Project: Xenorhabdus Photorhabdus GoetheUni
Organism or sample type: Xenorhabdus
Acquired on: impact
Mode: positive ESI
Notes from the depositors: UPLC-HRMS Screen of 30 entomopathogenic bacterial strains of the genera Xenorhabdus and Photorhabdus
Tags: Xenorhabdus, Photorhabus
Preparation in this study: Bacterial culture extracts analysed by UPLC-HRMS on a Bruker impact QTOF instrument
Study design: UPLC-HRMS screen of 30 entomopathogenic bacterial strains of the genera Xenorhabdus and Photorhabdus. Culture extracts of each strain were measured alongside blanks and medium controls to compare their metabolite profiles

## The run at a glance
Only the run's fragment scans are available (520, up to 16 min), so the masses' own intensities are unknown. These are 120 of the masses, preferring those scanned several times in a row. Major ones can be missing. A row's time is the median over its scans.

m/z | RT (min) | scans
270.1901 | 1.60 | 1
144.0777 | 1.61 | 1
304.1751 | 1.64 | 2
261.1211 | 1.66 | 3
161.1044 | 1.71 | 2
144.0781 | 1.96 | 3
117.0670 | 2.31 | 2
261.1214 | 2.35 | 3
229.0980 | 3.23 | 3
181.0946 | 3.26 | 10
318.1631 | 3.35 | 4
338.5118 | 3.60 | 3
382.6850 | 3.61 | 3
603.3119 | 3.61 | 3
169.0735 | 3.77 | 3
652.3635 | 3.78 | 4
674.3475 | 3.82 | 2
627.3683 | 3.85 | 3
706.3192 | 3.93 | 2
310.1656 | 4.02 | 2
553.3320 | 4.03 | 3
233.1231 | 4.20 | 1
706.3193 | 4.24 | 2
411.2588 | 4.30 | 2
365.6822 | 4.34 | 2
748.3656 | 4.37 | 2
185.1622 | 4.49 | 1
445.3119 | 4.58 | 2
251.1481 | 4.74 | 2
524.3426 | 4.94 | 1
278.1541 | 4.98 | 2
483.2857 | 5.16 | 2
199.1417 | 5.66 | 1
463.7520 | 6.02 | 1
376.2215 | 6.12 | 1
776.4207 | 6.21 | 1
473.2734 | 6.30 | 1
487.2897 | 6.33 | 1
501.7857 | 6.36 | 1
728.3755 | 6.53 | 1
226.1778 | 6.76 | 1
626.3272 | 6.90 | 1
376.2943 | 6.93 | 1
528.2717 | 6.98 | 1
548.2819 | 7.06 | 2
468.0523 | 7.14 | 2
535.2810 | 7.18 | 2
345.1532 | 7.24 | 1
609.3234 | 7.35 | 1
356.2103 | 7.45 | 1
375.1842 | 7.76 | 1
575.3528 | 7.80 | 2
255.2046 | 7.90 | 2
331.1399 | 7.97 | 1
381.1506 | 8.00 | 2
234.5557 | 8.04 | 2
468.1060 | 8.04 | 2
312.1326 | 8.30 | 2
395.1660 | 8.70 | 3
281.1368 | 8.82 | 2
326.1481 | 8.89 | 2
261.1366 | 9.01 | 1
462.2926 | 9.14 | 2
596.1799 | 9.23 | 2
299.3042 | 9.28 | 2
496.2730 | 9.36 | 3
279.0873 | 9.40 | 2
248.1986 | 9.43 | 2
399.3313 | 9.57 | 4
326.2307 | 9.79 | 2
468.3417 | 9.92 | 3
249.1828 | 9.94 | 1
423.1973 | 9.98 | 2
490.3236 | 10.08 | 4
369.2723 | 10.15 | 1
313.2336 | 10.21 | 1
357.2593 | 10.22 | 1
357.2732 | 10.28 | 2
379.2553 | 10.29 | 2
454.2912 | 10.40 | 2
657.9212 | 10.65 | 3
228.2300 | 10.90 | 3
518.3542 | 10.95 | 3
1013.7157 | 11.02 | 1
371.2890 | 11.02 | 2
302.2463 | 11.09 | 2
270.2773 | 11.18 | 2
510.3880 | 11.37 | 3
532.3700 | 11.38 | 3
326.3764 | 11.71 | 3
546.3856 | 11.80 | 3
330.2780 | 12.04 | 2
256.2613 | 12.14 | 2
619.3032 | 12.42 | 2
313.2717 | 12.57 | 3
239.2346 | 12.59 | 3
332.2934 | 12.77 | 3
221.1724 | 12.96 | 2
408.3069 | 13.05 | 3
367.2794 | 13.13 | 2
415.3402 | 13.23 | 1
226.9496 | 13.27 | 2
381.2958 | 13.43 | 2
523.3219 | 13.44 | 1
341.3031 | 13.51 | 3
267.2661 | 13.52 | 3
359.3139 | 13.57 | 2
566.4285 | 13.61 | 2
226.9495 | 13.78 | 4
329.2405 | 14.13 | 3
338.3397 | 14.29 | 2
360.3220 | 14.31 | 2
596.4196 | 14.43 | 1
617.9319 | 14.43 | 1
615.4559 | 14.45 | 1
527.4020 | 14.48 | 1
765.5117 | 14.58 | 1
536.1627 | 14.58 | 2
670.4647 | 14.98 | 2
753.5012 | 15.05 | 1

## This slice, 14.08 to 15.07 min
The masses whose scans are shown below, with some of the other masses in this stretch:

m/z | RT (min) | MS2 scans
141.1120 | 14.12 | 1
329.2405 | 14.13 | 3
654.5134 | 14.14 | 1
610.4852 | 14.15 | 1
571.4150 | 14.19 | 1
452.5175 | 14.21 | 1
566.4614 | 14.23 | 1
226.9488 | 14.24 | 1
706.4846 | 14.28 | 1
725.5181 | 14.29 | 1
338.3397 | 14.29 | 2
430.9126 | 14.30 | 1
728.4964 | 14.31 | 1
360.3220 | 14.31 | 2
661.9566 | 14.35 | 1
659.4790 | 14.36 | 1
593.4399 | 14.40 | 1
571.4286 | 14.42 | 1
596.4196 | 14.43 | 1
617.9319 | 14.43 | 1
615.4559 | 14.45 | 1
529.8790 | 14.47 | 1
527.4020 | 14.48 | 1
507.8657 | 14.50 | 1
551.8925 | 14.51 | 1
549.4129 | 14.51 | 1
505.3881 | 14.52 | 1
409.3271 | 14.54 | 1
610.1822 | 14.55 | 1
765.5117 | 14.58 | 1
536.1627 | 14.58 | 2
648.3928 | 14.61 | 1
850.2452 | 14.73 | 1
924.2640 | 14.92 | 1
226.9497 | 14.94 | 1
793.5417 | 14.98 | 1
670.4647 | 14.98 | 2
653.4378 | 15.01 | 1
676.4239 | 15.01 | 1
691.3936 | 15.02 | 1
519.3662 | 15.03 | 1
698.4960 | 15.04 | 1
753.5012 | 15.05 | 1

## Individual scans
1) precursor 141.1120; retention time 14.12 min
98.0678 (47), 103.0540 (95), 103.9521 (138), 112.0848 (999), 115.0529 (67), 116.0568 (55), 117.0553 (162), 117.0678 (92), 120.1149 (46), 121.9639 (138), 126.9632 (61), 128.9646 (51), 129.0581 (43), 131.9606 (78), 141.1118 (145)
Ion formula probably C6H13N4+. This scan alone may not settle the call. Much of the strong signal is not assigned to this ion.

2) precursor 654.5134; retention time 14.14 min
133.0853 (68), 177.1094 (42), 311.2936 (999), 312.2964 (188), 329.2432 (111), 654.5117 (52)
Ion formula probably C34H72NO10+. This scan alone may not settle the call.

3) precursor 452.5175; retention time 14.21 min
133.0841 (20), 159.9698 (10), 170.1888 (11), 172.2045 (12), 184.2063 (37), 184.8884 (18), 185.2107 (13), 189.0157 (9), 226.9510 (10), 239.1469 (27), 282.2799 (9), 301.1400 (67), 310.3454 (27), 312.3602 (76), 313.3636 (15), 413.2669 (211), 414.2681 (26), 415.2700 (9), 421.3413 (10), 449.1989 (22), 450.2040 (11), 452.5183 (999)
Low-mass fragments fit 172.2045 C11H26N+, 170.1888 C11H24N+.

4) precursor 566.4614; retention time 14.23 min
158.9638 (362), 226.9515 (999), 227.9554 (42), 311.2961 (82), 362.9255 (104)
Ion formula probably C30H64NO8+. Another ion of the same compound would help confirm this. Much of the strong signal is not assigned to this ion.

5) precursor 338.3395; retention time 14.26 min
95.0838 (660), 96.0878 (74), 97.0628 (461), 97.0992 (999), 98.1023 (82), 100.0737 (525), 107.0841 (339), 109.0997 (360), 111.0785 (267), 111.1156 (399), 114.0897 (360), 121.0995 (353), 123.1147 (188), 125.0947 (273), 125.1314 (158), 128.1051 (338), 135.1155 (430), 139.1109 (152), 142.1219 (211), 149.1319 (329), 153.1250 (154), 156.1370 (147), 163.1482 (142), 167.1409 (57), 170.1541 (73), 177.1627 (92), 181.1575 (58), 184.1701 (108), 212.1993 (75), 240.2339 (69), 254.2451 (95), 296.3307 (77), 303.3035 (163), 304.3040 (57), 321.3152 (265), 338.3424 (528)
Low-mass fragments fit 156.1370 C9H18NO+, 142.1219 C8H16NO+, 139.1109 C9H15O+, 135.1155 C10H15+, 125.1314 C9H17+, 121.0995 C9H13+, 111.1156 C8H15+, 109.0997 C8H13+, 107.0841 C8H11+, 95.0838 C7H11+.

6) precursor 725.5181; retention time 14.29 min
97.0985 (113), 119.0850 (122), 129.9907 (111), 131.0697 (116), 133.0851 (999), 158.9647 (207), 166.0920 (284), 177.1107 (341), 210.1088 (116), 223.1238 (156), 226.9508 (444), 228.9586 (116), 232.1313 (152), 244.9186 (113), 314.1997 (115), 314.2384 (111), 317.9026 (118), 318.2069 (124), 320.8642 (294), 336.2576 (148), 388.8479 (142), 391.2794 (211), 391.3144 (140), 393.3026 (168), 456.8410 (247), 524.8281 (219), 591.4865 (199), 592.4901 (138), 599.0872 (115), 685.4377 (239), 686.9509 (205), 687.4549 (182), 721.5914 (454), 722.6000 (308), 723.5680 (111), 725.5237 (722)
Low-mass fragments fit 133.0851 C6H13O3+, 131.0697 C6H11O3+, 119.0850 C9H11+. Often a marker: 133.0851 (polyethylene glycol unit); isomers are possible.

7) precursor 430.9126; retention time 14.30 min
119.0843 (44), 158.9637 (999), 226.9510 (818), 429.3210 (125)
Reads as salt cluster ion.

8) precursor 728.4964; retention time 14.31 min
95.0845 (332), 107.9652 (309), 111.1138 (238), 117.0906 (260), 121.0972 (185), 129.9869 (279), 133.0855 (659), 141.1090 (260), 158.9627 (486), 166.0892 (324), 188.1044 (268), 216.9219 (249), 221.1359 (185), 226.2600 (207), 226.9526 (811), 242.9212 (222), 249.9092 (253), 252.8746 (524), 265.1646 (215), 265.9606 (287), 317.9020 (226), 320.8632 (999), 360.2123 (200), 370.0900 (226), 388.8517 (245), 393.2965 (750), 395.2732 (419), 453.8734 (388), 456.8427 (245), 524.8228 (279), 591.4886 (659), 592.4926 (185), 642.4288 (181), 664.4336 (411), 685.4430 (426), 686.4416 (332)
Low-mass fragments fit 133.0855 C6H13O3+, 117.0906 C6H13O2+, 95.0845 C7H11+. Often a marker: 133.0855 (polyethylene glycol unit); isomers are possible.

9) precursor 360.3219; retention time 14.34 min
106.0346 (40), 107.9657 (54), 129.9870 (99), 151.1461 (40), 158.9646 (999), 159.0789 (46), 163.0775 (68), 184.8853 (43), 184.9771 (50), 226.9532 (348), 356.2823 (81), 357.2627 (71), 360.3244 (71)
Ion formula probably C22H43NNaO+. Another ion of the same compound would help confirm this. Much of the strong signal is not assigned to this ion.

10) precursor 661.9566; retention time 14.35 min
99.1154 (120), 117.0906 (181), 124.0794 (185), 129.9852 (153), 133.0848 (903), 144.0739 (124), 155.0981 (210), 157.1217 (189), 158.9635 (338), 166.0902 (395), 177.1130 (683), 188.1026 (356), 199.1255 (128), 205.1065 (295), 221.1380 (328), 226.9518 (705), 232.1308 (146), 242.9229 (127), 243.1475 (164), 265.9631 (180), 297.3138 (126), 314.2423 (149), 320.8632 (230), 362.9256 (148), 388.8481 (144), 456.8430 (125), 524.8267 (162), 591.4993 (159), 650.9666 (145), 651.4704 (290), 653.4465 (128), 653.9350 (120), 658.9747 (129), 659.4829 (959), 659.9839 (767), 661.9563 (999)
Low-mass fragments fit 157.1217 C9H17O2+, 117.0906 C6H13O2+, 99.1154 C7H15+.

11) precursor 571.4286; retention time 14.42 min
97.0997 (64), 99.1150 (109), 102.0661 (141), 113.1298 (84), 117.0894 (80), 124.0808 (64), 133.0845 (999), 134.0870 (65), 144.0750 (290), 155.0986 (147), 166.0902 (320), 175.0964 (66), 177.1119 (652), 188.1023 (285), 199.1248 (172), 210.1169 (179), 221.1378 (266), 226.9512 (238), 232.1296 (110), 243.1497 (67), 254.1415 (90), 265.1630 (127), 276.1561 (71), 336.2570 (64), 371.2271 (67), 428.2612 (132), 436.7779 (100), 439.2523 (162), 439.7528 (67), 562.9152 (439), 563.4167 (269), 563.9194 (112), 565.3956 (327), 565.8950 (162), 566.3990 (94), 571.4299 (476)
Low-mass fragments fit 144.0750 C5H10N3O2+, 99.1150 C7H15+, 97.0997 C7H13+.

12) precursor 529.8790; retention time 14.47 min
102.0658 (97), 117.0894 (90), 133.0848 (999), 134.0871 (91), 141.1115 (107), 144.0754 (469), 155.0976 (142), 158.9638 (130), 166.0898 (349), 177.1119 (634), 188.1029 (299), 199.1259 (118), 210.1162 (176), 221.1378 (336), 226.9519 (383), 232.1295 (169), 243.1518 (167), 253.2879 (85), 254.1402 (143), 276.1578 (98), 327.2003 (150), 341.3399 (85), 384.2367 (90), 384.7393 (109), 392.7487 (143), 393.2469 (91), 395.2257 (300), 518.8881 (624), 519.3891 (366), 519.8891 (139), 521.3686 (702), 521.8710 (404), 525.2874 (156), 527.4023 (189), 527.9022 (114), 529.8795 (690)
Low-mass fragments fit 141.1115 C6H13N4+.

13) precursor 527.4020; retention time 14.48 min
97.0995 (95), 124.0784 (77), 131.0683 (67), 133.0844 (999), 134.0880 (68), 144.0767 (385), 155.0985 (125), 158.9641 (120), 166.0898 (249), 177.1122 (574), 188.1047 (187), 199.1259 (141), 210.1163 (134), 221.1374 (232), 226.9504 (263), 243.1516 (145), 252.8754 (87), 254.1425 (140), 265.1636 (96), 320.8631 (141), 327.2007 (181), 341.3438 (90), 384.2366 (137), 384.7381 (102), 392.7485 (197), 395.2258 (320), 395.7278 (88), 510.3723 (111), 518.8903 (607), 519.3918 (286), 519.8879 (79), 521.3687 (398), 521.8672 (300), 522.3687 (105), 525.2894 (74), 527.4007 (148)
Mass differences fit NH3 to 510.3723. Low-mass fragments fit 97.0995 C7H13+.

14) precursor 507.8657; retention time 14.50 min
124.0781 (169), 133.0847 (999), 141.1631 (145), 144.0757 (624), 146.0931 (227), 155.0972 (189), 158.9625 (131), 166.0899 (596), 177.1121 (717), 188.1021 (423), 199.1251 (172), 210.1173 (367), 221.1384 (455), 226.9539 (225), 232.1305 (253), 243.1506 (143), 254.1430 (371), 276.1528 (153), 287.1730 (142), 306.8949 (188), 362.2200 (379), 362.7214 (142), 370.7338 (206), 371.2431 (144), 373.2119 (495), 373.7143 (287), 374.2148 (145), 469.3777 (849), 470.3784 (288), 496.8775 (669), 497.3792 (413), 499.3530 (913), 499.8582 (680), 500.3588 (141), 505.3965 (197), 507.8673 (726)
Low-mass fragments fit 141.1631 C10H21+.

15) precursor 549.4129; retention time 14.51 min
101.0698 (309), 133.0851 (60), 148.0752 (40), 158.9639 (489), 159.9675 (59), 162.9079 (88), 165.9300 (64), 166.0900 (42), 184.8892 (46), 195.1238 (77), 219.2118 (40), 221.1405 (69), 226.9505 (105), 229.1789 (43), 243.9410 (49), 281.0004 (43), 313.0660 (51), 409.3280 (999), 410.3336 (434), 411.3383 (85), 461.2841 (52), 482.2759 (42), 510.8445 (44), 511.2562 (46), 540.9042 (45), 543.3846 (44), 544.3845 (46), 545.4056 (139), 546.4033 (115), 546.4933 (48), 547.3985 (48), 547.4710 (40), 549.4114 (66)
Low-mass fragments fit 133.0851 C6H13O3+, 101.0698 C4H9N2O+.

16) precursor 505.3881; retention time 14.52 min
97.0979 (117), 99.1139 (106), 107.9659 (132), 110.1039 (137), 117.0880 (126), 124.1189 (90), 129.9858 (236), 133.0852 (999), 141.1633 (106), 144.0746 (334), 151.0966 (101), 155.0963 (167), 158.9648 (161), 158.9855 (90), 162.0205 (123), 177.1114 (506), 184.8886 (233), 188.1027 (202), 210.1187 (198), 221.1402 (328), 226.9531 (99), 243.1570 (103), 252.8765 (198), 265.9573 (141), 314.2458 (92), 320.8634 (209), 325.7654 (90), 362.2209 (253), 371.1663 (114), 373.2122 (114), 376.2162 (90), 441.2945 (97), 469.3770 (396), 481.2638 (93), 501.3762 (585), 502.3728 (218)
Low-mass fragments fit 144.0746 C5H10N3O2+, 141.1633 C10H21+, 133.0852 C6H13O3+. Often a marker: 133.0852 (polyethylene glycol unit); isomers are possible.

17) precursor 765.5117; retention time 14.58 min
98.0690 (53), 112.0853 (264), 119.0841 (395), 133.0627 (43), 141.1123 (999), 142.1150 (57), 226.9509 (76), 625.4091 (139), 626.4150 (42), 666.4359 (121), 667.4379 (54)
Low-mass fragments fit 119.0841 C9H11+, 112.0853 C5H10N3+.

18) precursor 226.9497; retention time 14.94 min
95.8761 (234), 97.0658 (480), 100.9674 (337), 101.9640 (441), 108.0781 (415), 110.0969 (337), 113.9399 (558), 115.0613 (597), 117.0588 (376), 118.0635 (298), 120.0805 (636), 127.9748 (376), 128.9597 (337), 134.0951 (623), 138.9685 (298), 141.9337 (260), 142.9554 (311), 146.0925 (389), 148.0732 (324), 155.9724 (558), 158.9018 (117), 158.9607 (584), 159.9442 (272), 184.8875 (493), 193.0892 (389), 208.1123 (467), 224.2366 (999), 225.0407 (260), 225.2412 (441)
No confident match or formula.

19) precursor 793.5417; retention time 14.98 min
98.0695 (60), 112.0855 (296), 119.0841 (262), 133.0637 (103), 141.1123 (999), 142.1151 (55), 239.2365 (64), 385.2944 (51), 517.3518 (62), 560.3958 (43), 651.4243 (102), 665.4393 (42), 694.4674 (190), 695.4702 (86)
Low-mass fragments fit 119.0841 C9H11+, 112.0855 C5H10N3+, 98.0695 C4H8N3+.

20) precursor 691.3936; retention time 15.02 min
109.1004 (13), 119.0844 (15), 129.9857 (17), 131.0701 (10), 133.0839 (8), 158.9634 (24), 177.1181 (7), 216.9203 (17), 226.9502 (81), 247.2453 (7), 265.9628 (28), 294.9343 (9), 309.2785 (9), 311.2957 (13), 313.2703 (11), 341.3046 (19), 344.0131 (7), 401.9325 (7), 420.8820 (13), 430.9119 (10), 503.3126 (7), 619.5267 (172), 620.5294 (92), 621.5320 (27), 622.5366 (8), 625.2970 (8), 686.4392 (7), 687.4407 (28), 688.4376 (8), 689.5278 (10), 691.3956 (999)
Low-mass fragments fit 131.0701 C6H11O3+, 119.0844 C9H11+, 109.1004 C8H13+.

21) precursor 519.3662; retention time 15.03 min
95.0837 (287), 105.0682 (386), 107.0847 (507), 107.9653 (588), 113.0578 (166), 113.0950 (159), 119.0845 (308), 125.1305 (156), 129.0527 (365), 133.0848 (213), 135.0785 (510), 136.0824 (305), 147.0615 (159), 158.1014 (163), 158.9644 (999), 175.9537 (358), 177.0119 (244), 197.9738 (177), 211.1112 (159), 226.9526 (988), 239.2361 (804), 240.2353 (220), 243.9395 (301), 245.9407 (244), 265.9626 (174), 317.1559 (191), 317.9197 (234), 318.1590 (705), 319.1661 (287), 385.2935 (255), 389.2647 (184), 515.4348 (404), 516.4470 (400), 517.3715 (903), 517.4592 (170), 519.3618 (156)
Ion formula probably C31H51O6+. Much of the strong signal is not assigned to this ion.

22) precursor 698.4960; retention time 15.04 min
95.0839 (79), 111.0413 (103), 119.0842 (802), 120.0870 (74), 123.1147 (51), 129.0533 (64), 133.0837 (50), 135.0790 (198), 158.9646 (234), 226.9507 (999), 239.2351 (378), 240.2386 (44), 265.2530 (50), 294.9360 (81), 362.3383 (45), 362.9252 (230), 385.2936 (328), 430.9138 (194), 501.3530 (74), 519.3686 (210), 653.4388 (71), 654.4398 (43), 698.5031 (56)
Low-mass fragments fit 119.0842 C9H11+, 95.0839 C7H11+.

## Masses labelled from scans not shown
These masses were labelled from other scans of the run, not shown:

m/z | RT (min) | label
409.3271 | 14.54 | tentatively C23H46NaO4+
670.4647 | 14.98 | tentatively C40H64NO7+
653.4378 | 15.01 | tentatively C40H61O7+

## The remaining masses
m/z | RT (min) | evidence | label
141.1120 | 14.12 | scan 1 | tentatively C6H13N4+ (the spectrum may be mixed)
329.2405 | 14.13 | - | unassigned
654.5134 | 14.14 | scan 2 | tentatively C34H72NO10+
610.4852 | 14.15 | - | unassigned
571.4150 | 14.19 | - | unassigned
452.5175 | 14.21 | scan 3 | unassigned
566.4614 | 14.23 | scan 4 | tentatively C30H64NO8+ (the spectrum may be mixed)
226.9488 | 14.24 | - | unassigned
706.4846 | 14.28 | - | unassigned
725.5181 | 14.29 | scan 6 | unassigned
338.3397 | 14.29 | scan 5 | unassigned
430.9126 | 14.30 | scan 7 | probably a salt cluster ion
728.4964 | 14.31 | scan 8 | unassigned
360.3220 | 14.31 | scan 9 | tentatively C22H43NNaO+ (the spectrum may be mixed)
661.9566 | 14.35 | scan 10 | unassigned
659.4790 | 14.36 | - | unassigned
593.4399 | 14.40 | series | likely an ethoxylated polymer, in a series 44.026 Da apart in neutral mass
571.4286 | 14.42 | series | likely an ethoxylated polymer, in a series 44.026 Da apart in neutral mass
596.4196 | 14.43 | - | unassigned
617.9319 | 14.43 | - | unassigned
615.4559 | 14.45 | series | likely an ethoxylated polymer, in a series 44.026 Da apart in neutral mass
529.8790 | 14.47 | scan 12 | unassigned
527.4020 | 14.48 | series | likely an ethoxylated polymer, in a series 44.026 Da apart in neutral mass
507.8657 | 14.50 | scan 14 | unassigned
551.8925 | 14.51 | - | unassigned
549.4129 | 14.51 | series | likely an ethoxylated polymer, in a series 44.026 Da apart in neutral mass
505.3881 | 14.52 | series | likely an ethoxylated polymer, in a series 44.026 Da apart in neutral mass
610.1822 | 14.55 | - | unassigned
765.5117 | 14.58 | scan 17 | unassigned
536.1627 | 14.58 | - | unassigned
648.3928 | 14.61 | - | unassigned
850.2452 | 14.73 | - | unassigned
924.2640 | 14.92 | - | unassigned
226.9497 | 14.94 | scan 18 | unassigned
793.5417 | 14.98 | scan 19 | unassigned
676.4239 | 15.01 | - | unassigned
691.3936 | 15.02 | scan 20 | unassigned
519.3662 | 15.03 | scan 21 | tentatively C31H51O6+ (the spectrum may be mixed)
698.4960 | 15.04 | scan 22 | unassigned
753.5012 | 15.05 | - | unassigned